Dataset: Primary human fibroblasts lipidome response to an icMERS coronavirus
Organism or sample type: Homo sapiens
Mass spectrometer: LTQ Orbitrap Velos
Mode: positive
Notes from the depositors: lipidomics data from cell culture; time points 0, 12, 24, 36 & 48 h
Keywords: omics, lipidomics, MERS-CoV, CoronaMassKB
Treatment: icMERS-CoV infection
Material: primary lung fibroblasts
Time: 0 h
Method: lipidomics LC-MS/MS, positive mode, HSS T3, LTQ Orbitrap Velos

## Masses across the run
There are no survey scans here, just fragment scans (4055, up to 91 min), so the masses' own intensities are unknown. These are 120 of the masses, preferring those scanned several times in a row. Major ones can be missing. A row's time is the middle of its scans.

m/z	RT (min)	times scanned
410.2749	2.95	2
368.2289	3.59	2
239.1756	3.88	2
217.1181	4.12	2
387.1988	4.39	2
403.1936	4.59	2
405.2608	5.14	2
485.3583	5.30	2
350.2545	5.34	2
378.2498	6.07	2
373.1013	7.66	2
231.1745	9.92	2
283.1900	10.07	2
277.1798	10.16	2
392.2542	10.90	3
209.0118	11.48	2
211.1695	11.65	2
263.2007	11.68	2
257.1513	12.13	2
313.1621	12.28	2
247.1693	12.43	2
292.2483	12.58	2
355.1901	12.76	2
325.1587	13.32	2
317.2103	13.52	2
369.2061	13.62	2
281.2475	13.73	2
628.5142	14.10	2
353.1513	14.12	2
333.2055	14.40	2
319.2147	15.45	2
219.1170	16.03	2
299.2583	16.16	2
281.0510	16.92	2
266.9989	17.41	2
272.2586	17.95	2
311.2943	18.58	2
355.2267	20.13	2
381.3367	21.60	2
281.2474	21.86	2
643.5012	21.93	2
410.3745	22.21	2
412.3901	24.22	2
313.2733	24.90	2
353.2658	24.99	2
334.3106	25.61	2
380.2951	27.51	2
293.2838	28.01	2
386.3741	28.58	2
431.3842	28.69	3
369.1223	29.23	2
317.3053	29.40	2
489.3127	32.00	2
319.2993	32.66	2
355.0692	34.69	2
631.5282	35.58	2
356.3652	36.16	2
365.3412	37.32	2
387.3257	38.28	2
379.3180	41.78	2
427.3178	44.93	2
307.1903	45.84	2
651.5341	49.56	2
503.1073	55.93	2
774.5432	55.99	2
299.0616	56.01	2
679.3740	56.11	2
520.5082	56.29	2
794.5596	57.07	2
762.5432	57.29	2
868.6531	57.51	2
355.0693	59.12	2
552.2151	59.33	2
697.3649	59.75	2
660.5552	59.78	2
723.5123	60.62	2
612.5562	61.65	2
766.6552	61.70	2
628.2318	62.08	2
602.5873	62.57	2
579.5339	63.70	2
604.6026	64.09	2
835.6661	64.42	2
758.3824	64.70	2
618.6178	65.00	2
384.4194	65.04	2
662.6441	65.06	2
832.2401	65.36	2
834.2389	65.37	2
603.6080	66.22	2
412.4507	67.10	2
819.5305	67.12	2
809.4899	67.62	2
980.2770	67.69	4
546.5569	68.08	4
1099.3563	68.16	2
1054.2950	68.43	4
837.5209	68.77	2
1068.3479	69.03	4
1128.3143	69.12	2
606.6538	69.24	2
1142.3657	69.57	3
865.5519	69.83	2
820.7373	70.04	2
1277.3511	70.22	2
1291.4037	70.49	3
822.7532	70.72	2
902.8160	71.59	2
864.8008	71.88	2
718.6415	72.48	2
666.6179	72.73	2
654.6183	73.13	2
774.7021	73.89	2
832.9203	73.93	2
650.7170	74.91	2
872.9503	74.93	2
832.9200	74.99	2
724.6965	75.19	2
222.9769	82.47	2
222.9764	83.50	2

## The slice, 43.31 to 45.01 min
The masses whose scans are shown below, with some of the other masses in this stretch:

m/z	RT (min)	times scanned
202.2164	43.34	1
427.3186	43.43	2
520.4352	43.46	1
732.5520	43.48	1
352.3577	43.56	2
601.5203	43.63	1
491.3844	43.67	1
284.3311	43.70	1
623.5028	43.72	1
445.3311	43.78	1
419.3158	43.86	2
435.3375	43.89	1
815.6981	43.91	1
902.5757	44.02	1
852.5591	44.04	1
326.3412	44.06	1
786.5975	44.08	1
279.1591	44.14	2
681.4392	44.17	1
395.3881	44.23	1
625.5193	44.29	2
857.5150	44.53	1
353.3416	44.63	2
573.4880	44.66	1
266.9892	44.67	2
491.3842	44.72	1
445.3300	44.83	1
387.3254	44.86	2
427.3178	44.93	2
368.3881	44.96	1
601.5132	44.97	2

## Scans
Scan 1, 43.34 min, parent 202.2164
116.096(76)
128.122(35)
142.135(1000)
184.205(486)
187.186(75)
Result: The ion is C12H28NO+. Confidence 0.97.
Annotated peaks: 184.205: C12H26N+ loss of H2O
Structure candidates for C12H27NO [M+H]+, most likely first: 12-aminododecan-1-ol, NCCCCCCCCCCCCO (0.14) | 1-aminododecan-2-ol, CCCCCCCCCCC(O)CN (0.05) | something else (0.81)

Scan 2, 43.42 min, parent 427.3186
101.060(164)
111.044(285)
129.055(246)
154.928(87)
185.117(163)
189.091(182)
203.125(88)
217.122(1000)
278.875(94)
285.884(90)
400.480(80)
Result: Ranked ion formulas (unconfirmed): C26H44NaO3+, score 0.33. Fragments with one fitting formula: 129.055 C6H9O3+, 101.060 C5H9O2+.

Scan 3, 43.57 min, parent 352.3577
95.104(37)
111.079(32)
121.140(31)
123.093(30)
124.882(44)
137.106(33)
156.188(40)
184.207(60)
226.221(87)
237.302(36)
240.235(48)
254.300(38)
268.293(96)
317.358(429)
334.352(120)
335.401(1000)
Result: The ion is C23H46NO+. This scan alone may not settle the call. Some main peaks are unassigned, so the spectrum may be mixed.

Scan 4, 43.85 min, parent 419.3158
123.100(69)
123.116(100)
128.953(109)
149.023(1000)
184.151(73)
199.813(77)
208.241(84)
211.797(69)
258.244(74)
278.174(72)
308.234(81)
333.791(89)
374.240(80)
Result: Tentative composition C26H43O4+. Confidence 0.66.
Annotated peaks: 149.023: C8H5O3+

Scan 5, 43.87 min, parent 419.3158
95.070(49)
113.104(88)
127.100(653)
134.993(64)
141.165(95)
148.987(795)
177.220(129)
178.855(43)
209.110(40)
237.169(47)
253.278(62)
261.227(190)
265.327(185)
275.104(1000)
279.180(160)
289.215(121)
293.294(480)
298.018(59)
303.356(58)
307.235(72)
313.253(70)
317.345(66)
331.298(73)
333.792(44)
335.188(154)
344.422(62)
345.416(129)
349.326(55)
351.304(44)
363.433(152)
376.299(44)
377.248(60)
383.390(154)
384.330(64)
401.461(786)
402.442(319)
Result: The ion is C26H43O4+. This scan alone may not settle the call. Some main peaks are unassigned, so the spectrum may be mixed.

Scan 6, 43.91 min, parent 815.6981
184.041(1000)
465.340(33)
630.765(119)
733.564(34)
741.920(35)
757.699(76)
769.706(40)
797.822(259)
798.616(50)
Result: Tentative composition C47H96N2O6P+.

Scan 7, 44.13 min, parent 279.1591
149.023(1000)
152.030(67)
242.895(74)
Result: Ion C16H23O4+, likely [M+H]+ of C16H22O4; structure open. Confidence 0.78. Class: Benzene and substituted derivatives.
Annotated peaks: 149.023: C8H5O3+
Structure candidates for C16H22O4 [M+H]+, most likely first: Dibutyl phthalate, CCCCOC(=O)c1ccccc1C(=O)OCCCC (0.30) | Diisobutyl phthalate, CC(C)COC(=O)c1ccccc1C(=O)OCC(C)C (0.08) | Octyl hydrogen phthalate, CCCCCCCCOC(=O)c1ccccc1C(=O)O (0.07) | something else (0.55)

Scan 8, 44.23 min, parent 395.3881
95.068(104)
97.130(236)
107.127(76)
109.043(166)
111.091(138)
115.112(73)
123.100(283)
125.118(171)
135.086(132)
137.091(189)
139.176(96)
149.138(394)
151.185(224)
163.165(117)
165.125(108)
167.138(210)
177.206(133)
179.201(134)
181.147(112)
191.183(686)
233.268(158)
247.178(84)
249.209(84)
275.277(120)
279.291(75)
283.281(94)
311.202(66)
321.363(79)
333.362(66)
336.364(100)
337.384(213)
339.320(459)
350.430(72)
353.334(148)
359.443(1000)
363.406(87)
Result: The ion is C26H51O2+. This scan alone may not settle the call. Some main peaks are unassigned, so the spectrum may be mixed.

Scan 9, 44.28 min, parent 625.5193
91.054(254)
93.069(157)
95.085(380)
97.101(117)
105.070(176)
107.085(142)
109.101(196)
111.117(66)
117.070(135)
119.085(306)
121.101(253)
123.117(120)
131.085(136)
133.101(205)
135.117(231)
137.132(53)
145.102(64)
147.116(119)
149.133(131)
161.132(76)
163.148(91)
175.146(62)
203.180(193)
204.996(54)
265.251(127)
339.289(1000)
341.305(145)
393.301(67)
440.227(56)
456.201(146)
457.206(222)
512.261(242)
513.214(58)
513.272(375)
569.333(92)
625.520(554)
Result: Ion C41H69O4+, likely [M+H-H2O]+ of C41H70O5; structure open. This scan alone may not settle the call. Confidence 0.85.
Annotated peaks: 91.054: C7H7+ | 93.069: C7H9+ | 95.085: C7H11+ | 97.101: C7H13+ | 105.070: C8H9+ | 107.085: C8H11+ | 109.101: C8H13+ | 111.117: C8H15+ | 117.070: C9H9+ | 119.085: C9H11+ | 121.101: C9H13+ | 123.117: C9H15+ | 131.085: C10H11+ | 133.101: C10H13+ | 135.117: C10H15+ | 137.132: C10H17+ | 145.102: C11H13+ | 147.116: C11H15+ | 149.133: C11H17+ | 161.132: C12H17+ | 163.148: C12H19+ | 203.180: C15H23+ | 339.289: C21H39O3+ | 341.305: C21H41O3+ | 625.520: precursor

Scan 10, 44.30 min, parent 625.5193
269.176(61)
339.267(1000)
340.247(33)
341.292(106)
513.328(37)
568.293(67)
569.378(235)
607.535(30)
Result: Tentative composition C41H69O4+.

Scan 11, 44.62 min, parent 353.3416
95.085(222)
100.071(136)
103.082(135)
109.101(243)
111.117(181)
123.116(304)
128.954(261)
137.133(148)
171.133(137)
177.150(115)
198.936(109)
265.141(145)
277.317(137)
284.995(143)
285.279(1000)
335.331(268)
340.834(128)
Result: Tentative composition C23H45O2+. Confidence 0.79.
Annotated peaks: 95.085: C7H11+ | 109.101: C8H13+ | 111.117: C8H15+ | 123.116: C9H15+ | 137.133: C10H17+ | 285.279: C18H37O2+ loss of C5H8 | 335.331: C23H43O+ loss of H2O

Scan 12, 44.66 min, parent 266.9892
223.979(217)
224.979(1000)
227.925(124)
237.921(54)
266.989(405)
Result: Likely inorganic or metal-containing ion. Confidence 0.80.

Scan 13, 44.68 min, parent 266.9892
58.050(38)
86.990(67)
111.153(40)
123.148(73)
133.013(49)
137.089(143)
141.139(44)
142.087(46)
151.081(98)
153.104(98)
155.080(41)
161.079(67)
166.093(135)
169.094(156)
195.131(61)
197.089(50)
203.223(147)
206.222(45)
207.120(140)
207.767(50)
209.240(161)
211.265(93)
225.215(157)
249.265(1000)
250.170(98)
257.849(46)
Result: Likely inorganic or metal-containing ion. This scan alone may not settle the call. Confidence 0.78.

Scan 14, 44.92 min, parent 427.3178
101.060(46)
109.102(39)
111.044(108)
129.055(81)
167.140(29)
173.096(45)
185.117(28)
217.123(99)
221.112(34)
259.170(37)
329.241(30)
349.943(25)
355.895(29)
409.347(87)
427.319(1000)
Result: Fragments with one fitting formula: 129.055 C6H9O3+, 111.044 C6H7O2+, 101.060 C5H9O2+.

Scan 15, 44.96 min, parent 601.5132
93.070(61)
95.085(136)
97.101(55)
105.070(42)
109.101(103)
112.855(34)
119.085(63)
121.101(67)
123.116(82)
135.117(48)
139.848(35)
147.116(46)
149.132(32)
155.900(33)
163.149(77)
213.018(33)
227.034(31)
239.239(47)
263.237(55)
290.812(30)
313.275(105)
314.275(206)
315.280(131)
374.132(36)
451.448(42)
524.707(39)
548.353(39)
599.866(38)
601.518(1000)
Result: Fragments with one fitting formula: 149.132 C11H17+, 135.117 C10H15+, 121.101 C9H13+, 119.085 C9H11+, 109.101 C8H13+, 105.070 C8H9+, 97.101 C7H13+, 95.085 C7H11+, 93.070 C7H9+.

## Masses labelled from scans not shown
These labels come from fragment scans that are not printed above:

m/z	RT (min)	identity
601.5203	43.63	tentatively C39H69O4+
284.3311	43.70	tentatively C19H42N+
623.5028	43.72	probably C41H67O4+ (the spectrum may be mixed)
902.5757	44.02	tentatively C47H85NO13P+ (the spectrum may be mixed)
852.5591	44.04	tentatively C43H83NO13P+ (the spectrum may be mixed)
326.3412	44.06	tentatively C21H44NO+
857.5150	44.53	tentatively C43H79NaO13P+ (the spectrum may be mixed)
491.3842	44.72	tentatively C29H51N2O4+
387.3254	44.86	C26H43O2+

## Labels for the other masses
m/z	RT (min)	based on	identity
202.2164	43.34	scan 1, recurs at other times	C12H28NO+ (perhaps background, or a peak's tail)
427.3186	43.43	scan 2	unlabelled
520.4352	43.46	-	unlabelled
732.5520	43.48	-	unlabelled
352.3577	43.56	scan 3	probably C23H46NO+ (the spectrum may be mixed)
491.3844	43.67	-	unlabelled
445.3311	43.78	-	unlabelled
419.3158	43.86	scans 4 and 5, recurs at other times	tentatively C26H43O4+ (perhaps background, or a peak's tail)
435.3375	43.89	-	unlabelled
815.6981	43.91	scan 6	tentatively C47H96N2O6P+
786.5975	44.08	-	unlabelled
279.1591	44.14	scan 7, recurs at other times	probably C16H22O4 [M+H]+ (perhaps background, or a peak's tail)
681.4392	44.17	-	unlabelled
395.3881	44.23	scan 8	probably C26H51O2+ (the spectrum may be mixed)
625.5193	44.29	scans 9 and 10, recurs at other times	probably C41H70O5 [M+H-H2O]+ (perhaps background, or a peak's tail)
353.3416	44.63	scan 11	tentatively C23H45O2+
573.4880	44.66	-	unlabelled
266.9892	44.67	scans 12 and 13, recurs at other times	probably an inorganic or metal-containing ion (perhaps background, or a peak's tail)
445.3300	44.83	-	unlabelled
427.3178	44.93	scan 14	unlabelled
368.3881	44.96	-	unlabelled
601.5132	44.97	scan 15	unlabelled